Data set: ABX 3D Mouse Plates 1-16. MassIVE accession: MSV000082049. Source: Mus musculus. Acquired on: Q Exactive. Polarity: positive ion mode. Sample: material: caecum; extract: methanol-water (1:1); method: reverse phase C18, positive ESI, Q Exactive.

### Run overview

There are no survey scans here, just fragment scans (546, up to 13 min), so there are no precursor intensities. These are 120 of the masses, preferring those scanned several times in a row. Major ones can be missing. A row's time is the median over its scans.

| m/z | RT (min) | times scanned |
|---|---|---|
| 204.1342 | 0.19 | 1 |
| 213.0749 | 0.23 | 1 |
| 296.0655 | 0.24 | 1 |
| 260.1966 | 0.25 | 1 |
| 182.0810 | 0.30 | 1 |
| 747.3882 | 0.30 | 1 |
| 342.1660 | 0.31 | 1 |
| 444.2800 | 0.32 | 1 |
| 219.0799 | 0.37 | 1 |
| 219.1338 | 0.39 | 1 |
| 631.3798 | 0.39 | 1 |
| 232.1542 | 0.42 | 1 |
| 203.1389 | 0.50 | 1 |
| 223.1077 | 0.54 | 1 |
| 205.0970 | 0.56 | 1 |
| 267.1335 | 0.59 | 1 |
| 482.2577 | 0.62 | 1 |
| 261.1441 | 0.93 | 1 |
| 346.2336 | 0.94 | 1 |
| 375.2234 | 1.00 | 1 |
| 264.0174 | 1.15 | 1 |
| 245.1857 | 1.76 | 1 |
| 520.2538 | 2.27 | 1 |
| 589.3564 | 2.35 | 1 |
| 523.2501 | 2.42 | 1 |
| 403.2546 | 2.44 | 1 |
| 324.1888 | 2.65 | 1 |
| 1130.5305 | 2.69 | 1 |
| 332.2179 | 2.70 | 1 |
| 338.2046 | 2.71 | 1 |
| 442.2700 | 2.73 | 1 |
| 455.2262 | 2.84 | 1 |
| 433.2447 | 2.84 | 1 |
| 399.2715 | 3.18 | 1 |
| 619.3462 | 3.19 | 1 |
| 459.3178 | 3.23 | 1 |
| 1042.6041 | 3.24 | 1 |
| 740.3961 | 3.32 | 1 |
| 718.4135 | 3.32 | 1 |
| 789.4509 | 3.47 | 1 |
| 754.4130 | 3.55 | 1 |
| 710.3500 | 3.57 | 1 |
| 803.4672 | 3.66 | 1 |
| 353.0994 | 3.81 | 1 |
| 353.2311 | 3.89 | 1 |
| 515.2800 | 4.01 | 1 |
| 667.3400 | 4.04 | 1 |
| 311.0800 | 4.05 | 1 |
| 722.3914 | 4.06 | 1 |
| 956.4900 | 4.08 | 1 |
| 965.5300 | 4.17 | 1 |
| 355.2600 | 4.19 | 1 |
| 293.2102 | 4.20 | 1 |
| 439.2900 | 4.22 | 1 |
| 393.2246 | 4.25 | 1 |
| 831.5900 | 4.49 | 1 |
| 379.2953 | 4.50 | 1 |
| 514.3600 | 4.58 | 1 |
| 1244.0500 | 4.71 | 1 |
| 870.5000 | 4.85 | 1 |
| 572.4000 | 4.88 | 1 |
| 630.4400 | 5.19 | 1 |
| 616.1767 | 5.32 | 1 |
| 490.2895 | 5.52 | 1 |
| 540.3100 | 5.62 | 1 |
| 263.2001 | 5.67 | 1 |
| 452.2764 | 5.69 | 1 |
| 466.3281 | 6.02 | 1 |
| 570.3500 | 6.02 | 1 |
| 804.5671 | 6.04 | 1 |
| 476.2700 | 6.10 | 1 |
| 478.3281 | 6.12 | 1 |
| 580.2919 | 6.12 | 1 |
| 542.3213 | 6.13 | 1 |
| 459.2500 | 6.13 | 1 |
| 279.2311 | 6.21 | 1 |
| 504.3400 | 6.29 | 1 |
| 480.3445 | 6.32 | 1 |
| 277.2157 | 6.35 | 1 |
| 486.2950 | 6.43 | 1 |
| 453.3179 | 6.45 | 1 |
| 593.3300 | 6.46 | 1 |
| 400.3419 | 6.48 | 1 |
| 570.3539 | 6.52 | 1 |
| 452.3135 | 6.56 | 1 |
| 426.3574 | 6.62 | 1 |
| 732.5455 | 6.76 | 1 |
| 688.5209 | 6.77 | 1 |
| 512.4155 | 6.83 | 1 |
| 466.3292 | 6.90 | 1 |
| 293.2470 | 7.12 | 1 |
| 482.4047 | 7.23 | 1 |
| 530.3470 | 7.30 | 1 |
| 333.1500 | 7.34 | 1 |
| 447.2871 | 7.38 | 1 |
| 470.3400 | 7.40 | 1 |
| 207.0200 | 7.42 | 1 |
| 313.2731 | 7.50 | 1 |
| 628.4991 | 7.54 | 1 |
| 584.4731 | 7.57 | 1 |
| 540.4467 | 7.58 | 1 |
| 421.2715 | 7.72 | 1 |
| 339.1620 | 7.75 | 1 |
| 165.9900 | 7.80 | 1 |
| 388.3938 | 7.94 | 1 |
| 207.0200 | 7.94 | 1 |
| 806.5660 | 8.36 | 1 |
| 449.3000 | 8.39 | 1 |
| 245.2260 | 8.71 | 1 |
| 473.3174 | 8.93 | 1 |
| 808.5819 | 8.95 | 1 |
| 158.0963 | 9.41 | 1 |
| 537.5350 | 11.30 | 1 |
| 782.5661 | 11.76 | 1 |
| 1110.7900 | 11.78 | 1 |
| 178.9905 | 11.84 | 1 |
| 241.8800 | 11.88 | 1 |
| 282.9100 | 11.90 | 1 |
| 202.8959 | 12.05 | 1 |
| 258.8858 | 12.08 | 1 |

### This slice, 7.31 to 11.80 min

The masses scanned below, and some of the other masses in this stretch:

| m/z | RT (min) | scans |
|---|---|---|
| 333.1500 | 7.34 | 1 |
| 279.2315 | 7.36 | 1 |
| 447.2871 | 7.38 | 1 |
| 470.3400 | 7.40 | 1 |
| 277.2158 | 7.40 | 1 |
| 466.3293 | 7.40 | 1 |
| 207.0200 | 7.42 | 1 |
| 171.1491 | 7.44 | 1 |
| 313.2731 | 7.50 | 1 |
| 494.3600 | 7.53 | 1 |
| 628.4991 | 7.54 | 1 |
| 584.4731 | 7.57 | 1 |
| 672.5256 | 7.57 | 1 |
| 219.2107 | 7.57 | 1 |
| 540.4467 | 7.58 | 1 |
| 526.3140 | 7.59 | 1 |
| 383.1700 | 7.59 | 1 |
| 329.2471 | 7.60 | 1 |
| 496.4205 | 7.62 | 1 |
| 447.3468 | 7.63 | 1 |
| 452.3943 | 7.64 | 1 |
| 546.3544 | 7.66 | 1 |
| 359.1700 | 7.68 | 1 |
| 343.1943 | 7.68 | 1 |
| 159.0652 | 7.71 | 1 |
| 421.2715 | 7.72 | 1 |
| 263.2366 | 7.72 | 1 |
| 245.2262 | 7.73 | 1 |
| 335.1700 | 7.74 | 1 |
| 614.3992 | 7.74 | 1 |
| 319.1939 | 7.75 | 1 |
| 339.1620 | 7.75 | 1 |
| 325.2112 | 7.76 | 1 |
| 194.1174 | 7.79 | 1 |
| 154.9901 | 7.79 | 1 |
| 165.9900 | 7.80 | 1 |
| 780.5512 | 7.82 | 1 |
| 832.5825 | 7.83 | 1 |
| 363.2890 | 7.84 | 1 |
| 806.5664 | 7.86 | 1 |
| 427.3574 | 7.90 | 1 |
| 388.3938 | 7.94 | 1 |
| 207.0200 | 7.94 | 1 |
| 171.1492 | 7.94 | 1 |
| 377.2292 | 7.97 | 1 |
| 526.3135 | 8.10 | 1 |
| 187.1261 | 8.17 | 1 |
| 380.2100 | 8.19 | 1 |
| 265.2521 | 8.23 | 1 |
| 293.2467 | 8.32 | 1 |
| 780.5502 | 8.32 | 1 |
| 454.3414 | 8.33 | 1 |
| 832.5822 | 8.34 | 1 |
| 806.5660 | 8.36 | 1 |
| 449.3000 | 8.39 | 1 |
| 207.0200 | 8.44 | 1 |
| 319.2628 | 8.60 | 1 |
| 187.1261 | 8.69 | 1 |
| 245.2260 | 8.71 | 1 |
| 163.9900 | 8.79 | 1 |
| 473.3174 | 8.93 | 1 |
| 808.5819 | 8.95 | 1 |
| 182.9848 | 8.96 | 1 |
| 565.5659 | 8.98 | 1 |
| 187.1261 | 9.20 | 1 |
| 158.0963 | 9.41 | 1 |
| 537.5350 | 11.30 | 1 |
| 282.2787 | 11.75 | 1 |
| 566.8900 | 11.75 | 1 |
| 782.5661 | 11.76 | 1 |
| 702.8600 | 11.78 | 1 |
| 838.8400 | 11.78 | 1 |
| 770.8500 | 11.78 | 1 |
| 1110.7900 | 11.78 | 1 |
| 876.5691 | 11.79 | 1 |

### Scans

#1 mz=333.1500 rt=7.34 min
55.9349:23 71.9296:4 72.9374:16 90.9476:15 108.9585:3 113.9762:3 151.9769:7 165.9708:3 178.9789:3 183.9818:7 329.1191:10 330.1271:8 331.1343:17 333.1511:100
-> Likely iron adduct ion: FeC16H27N3O+.

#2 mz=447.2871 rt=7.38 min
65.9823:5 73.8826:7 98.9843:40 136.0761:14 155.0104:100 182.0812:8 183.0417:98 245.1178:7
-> Ion formula probably C23H44O6P+. Another ion of the same compound would help confirm this.
Annotated peaks: 245.1178: C15H17O3+; 183.0417: C5H12O5P+; 155.0104: C3H8O5P+; 98.9843: H4O4P+

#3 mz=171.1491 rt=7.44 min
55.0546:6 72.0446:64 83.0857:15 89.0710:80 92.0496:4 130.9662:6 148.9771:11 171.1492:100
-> [M+H]+ of C9H18N2O; best candidate, uncertain: 3-Cyclohexyl-1,1-dimethylurea, CN(C)C(=O)NC1CCCCC1.
Annotated peaks: 171.1492: precursor; 92.0496: C6H6N+; 89.0710: C3H9N2O+ (loss of C6H10); 83.0857: C6H11+ (loss of C3H8N2O); 72.0446: C3H6NO+ (loss of C6H13N); 55.0546: C4H7+
Structure candidates for C9H18N2O [M+H]+, most likely first: 3-Cyclohexyl-1,1-dimethylurea, CN(C)C(=O)NC1CCCCC1 0.58; something else 0.42

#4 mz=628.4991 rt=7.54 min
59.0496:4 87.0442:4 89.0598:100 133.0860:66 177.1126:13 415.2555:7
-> Tentatively CCCCCCCCCCCCCCOCCOCCOCCOCCOCCOCCOCCOCCOCCO or a related isomer (C32H66O10, [M+NH4]+). Likely class: Organooxygen compounds.
Annotated peaks: 177.1126: C8H17O4+; 133.0860: C6H13O3+; 89.0598: C4H9O2+; 87.0442: C4H7O2+; 59.0496: C3H7O+

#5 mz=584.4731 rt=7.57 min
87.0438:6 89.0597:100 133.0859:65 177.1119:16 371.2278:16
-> Tentatively CCCCCCCCCCCCCCOCCOCCOCCOCCOCCOCCOCCOCCO or a related isomer (C30H62O9, [M+NH4]+).
Annotated peaks: 371.2278: C16H35O9+; 177.1119: C8H17O4+; 133.0859: C6H13O3+; 89.0597: C4H9O2+; 87.0438: C4H7O2+

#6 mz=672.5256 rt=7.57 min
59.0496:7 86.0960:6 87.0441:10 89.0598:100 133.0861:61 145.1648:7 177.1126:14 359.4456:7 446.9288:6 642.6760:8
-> Likely formula C34H70O11 ([M+NH4]+, ion C34H74NO11+).
Annotated peaks: 177.1126: C8H17O4+; 133.0861: C6H13O3+; 89.0598: C4H9O2+; 87.0441: C4H7O2+; 59.0496: C3H7O+
Structure candidates for C34H70O11 [M+NH4]+, most likely first: CCCCCCCCCCCCCCOCCOCCOCCOCCOCCOCCOCCOCCOCCOCCO 0.28; CCCCCCCCCCCCC(C)OCCOCCOCCOCCOCCOCCOCCOCCOCCOCCO (in silico) 0.05; something else 0.67

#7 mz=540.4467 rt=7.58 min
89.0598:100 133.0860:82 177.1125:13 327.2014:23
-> Tentatively CCCCCCCCCCCCCCOCCOCCOCCOCCOCCOCCOCCO or a related isomer (C28H58O8, [M+NH4]+).
Annotated peaks: 327.2014: C14H31O8+

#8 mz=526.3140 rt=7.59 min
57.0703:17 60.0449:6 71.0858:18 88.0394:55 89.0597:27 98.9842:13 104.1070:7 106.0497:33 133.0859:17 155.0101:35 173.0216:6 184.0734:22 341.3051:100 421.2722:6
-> Tentatively the lipid LPS 18:0 (C24H48NO9P, [M+H]+).
Annotated peaks: 421.2722: C21H42O6P+; 341.3051: C21H41O3+; 184.0734: C5H15NO4P+; 173.0216: C3H10O6P+; 155.0101: C3H8O5P+; 133.0859: C6H13O3+; 106.0497: C3H8NO3+; 104.1070: C5H14NO+; 98.9842: H4O4P+; 89.0597: C4H9O2+; 88.0394: C3H6NO2+; 71.0858: C5H11+; 60.0449: C2H6NO+; 57.0703: C4H9+

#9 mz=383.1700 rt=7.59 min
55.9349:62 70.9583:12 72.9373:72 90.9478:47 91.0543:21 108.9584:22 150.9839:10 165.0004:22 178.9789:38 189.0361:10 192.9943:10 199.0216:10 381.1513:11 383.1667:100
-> Likely iron adduct ion: FeC13H33N3O6+.

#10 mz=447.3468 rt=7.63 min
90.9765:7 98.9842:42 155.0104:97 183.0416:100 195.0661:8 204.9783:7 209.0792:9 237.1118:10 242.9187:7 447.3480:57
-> Ion formula probably C28H47O4+. A better scan would help confirm this. Some main peaks are unassigned, so the spectrum may be mixed.

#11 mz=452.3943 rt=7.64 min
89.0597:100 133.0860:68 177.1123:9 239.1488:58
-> [M+NH4]+ of C24H50O6; probably CCCCCCCCCCCCCCOCCOCCOCCOCCOCCO or a near isomer.
Annotated peaks: 239.1488: C10H23O6+

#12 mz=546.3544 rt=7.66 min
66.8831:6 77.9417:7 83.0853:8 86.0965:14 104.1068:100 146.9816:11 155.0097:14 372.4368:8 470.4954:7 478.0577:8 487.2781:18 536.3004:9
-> Likely formula C26H54NO7P ([M+Na]+, ion C26H54NNaO7P+). Likely class: Glycerophospholipids.
Annotated peaks: 487.2781: C23H45NaO7P+ (loss of C3H9N); 146.9816: C2H5NaO4P+; 104.1068: C5H14NO+; 86.0965: C5H12N+; 83.0853: C6H11+

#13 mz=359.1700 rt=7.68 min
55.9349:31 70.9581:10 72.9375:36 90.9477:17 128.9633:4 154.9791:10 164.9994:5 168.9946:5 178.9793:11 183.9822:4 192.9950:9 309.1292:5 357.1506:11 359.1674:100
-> Likely iron adduct ion: FeC17H35O2S+.

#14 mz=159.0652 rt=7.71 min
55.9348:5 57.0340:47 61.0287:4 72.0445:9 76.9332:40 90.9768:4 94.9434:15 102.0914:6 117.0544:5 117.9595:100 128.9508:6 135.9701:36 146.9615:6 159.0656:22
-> Likely formula C7H10O4 ([M+H]+, ion C7H11O4+).

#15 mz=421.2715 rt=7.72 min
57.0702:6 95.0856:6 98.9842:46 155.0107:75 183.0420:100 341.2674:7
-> Ion formula probably C21H42O6P+.
Annotated peaks: 183.0420: C5H12O5P+; 155.0107: C3H8O5P+; 98.9842: H4O4P+; 95.0856: C7H11+; 57.0702: C4H9+

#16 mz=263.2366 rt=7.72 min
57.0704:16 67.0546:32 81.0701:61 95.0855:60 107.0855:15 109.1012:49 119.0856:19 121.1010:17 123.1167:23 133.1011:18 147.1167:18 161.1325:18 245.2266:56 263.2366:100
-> Ion formula C18H31O+; adduct and structure open.
Annotated peaks: 263.2366: precursor; 245.2266: C18H29+ (loss of H2O); 161.1325: C12H17+; 147.1167: C11H15+; 133.1011: C10H13+; 123.1167: C9H15+; 121.1010: C9H13+; 119.0856: C9H11+; 109.1012: C8H13+; 107.0855: C8H11+; 95.0855: C7H11+; 81.0701: C6H9+; 67.0546: C5H7+; 57.0704: C4H9+

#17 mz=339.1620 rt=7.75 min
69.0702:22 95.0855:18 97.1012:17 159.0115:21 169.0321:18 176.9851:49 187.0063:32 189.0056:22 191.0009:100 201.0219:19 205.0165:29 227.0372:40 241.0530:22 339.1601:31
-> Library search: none. No confident formula. Fragments with one fitting formula: 97.1012 C7H13+, 95.0855 C7H11+, 69.0702 C5H9+.

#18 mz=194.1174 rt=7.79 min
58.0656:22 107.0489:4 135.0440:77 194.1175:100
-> [M]+ of C11H16NO2; best candidate, uncertain: (4-carboxyphenyl)methyl-trimethylazanium, C[N+](C)(C)Cc1ccc(C(=O)O)cc1.
Annotated peaks: 194.1175: precursor; 135.0440: C8H7O2+ (loss of C3H9N); 107.0489: C7H7O+ (loss of C4H9NO); 58.0656: C3H8N+
Structure candidates for C11H16NO2 [M]+, most likely first: (4-carboxyphenyl)methyl-trimethylazanium, C[N+](C)(C)Cc1ccc(C(=O)O)cc1 0.58; (3-carboxyphenyl)methyl-trimethylazanium, C[N+](C)(C)Cc1cccc(C(=O)O)c1 0.06; something else 0.36

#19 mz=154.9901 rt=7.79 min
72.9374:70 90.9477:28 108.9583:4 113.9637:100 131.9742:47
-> Reads as inorganic or metal-containing ion.

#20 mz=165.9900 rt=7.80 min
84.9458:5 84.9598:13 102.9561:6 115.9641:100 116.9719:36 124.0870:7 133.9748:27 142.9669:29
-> Reads as inorganic or metal-containing ion.

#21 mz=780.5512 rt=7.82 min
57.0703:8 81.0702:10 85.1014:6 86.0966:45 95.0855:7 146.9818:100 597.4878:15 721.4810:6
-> Likely formula C42H80NO8P ([M+Na]+, ion C42H80NNaO8P+).
Annotated peaks: 597.4878: C39H65O4+; 146.9818: C2H5NaO4P+; 95.0855: C7H11+; 86.0966: C5H12N+; 85.1014: C6H13+; 81.0702: C6H9+; 57.0703: C4H9+

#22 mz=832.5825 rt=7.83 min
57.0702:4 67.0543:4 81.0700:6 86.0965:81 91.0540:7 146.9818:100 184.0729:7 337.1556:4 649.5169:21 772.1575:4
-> Likely formula C46H84NO8P ([M+Na]+, ion C46H84NNaO8P+).
Annotated peaks: 146.9818: C2H5NaO4P+; 91.0540: C7H7+; 86.0965: C5H12N+; 81.0700: C6H9+; 67.0543: C5H7+; 57.0702: C4H9+

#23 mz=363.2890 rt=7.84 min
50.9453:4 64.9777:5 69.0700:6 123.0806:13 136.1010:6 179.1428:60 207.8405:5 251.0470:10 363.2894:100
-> Ion formula probably C23H39O3+.
Annotated peaks: 363.2894: precursor; 179.1428: C12H19O+; 123.0806: C8H11O+; 69.0700: C5H9+

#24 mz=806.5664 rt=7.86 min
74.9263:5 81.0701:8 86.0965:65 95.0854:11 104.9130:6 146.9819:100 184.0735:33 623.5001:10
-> Ion formula probably C44H82NNaO8P+.
Annotated peaks: 146.9819: C2H5NaO4P+; 95.0854: C7H11+; 86.0965: C5H12N+; 81.0701: C6H9+

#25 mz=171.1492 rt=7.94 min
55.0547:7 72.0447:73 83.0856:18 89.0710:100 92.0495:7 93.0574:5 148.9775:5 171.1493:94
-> Likely formula C9H18N2O ([M+H]+, ion C9H19N2O+).
Annotated peaks: 171.1493: precursor; 92.0495: C6H6N+; 89.0710: C3H9N2O+ (loss of C6H10); 83.0856: C6H11+ (loss of C3H8N2O); 72.0447: C3H6NO+ (loss of C6H13N); 55.0547: C4H7+
Structure candidates for C9H18N2O [M+H]+, most likely first: 3-Cyclohexyl-1,1-dimethylurea, CN(C)C(=O)NC1CCCCC1 0.28; something else 0.72

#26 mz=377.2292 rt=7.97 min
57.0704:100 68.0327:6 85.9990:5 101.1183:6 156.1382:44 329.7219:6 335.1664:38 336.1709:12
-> Ion formula probably C20H34NaO5+. Another ion of the same compound would help confirm this.
Annotated peaks: 57.0704: C4H9+

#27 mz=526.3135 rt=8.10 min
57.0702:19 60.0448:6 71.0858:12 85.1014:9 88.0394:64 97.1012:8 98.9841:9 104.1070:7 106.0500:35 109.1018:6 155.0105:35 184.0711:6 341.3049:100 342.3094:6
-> Tentatively the lipid LPS 18:0 (C24H48NO9P, [M+H]+).
Annotated peaks: 341.3049: C21H41O3+; 155.0105: C3H8O5P+; 109.1018: C8H13+; 106.0500: C3H8NO3+; 104.1070: C5H14NO+; 98.9841: H4O4P+; 97.1012: C7H13+; 88.0394: C3H6NO2+; 85.1014: C6H13+; 71.0858: C5H11+; 60.0448: C2H6NO+; 57.0702: C4H9+

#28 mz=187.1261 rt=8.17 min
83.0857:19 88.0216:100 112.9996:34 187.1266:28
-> Likely formula C9H18N2S ([M+H]+, ion C9H19N2S+).
Annotated peaks: 187.1266: precursor; 88.0216: C3H6NS+ (loss of C6H13N); 83.0857: C6H11+
Structure candidates for C9H18N2S [M+H]+, most likely first: 3-cyclohexyl-1,1-dimethylthiourea, CN(C)C(=S)NC1CCCCC1 0.12; 3-butyl-2,3,6,7-tetrahydro-1,4-thiazepin-5-amine, CCCCC1CSCCC(N)=N1 0.03; something else 0.85

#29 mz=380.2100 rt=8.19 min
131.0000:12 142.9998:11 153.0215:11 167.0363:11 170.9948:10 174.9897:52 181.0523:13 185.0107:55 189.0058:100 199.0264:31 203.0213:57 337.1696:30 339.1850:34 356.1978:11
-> Reads as metal adduct ion.

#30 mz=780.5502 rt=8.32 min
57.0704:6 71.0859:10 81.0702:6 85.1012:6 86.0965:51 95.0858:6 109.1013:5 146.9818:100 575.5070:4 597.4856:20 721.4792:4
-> Likely formula C42H80NO8P ([M+Na]+, ion C42H80NNaO8P+).
Annotated peaks: 721.4792: C39H71NaO8P+ (loss of C3H9N); 146.9818: C2H5NaO4P+; 109.1013: C8H13+; 95.0858: C7H11+; 86.0965: C5H12N+; 85.1012: C6H13+; 81.0702: C6H9+; 71.0859: C5H11+; 57.0704: C4H9+

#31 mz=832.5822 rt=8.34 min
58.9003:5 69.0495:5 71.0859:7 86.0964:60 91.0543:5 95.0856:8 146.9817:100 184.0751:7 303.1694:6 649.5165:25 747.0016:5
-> Ion formula C48H83NO8P+; adduct and structure open. A better scan would help confirm this. Some main peaks are unassigned, so the spectrum may be mixed.

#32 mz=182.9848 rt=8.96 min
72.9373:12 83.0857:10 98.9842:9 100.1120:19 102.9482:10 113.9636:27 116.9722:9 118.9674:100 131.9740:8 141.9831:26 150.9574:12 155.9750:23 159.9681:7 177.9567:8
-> Reads as inorganic or metal-containing ion.

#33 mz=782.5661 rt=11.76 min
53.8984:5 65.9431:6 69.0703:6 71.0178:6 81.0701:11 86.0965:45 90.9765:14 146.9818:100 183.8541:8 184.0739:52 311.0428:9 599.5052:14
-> Likely formula C42H82NO8P ([M+Na]+, ion C42H82NNaO8P+).
Annotated peaks: 599.5052: C39H67O4+; 146.9818: C2H5NaO4P+; 86.0965: C5H12N+; 81.0701: C6H9+; 69.0703: C5H9+

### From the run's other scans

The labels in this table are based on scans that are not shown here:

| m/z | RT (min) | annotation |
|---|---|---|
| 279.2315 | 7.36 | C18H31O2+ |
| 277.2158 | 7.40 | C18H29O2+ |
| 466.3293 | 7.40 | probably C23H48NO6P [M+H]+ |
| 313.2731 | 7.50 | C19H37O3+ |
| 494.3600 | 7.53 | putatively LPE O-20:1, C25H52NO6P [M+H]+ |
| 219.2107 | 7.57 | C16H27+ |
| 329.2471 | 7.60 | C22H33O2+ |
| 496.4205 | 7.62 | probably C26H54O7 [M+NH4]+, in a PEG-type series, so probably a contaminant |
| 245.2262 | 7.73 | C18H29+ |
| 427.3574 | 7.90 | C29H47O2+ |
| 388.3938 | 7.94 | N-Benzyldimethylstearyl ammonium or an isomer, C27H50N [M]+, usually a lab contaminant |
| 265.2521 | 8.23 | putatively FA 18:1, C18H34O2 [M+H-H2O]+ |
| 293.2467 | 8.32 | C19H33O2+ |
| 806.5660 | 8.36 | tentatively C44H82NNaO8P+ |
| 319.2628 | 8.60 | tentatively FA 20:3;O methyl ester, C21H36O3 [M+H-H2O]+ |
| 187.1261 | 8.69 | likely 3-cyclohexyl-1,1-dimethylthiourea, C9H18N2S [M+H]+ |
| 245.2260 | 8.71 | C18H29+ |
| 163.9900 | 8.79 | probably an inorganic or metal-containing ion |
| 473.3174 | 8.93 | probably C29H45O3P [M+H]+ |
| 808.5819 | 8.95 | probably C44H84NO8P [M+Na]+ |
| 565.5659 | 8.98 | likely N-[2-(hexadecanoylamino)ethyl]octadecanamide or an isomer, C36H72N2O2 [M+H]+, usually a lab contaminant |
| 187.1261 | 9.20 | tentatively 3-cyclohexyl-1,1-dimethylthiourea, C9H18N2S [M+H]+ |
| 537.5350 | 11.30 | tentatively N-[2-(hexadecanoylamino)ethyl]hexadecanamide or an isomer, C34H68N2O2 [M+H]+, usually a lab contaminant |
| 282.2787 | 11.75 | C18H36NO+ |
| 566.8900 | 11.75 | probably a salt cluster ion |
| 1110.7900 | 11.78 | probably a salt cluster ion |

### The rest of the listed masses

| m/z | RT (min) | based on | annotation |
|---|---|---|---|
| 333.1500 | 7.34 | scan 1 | probably an iron adduct ion |
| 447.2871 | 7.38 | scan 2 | tentatively C23H44O6P+ |
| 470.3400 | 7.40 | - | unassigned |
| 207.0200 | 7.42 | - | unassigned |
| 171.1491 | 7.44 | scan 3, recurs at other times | tentatively 3-Cyclohexyl-1,1-dimethylurea, C9H18N2O [M+H]+ (perhaps background, or a peak's tail) |
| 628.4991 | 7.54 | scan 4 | tentatively CCCCCCCCCCCCCCOCCOCCOCCOCCOCCOCCOCCOCCOCCO or an isomer, C32H66O10 [M+NH4]+, usually a lab contaminant |
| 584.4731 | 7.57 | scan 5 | tentatively CCCCCCCCCCCCCCOCCOCCOCCOCCOCCOCCOCCOCCO or an isomer, C30H62O9 [M+NH4]+, usually a lab contaminant |
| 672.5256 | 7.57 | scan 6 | probably C34H70O11 [M+NH4]+, in a PEG-type series, so probably a contaminant |
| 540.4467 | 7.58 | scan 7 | tentatively CCCCCCCCCCCCCCOCCOCCOCCOCCOCCOCCOCCO or an isomer, C28H58O8 [M+NH4]+, usually a lab contaminant |
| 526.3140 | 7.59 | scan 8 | tentatively LPS 18:0, C24H48NO9P [M+H]+ |
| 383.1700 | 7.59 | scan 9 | probably an iron adduct ion |
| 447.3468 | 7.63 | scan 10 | tentatively C28H47O4+ (the spectrum may be mixed) |
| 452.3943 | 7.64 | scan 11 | likely CCCCCCCCCCCCCCOCCOCCOCCOCCOCCO or an isomer, C24H50O6 [M+NH4]+, usually a lab contaminant |
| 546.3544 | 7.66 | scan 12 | probably C26H54NO7P [M+Na]+ |
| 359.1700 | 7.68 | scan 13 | probably an iron adduct ion |
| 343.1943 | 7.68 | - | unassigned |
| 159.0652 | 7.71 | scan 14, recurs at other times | probably C7H10O4 [M+H]+ (perhaps background, or a peak's tail) |
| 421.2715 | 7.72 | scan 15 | tentatively C21H42O6P+ |
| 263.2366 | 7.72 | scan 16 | C18H31O+ |
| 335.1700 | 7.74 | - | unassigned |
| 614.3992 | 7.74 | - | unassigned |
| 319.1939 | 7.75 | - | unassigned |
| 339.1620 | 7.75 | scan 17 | unassigned |
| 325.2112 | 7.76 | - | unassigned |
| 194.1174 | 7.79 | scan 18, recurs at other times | tentatively (4-carboxyphenyl)methyl-trimethylazanium, C11H16NO2 [M]+, usually a lab contaminant (perhaps background, or a peak's tail) |
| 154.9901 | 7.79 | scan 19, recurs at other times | probably an inorganic or metal-containing ion (perhaps background, or a peak's tail) |
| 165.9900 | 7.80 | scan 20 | probably an inorganic or metal-containing ion |
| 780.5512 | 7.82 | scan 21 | probably C42H80NO8P [M+Na]+ |
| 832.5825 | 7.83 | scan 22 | probably C46H84NO8P [M+Na]+ |
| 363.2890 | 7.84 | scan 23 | tentatively C23H39O3+ |
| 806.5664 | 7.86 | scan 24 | tentatively C44H82NNaO8P+ |
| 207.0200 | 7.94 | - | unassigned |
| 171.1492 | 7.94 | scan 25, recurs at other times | probably C9H18N2O [M+H]+ (perhaps background, or a peak's tail) |
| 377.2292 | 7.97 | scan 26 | tentatively C20H34NaO5+ |
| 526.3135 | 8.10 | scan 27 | tentatively LPS 18:0, C24H48NO9P [M+H]+ |
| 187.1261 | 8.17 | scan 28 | probably C9H18N2S [M+H]+ |
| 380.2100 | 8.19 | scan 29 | probably a metal adduct ion |
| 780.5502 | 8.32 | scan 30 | probably C42H80NO8P [M+Na]+ |
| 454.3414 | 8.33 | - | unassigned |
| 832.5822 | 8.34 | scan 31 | probably C48H83NO8P+ (the spectrum may be mixed) |
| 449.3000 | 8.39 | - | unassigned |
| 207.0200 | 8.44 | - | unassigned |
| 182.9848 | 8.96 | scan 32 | probably an inorganic or metal-containing ion |
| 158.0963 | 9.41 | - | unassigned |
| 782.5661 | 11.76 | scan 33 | probably C42H82NO8P [M+Na]+ |
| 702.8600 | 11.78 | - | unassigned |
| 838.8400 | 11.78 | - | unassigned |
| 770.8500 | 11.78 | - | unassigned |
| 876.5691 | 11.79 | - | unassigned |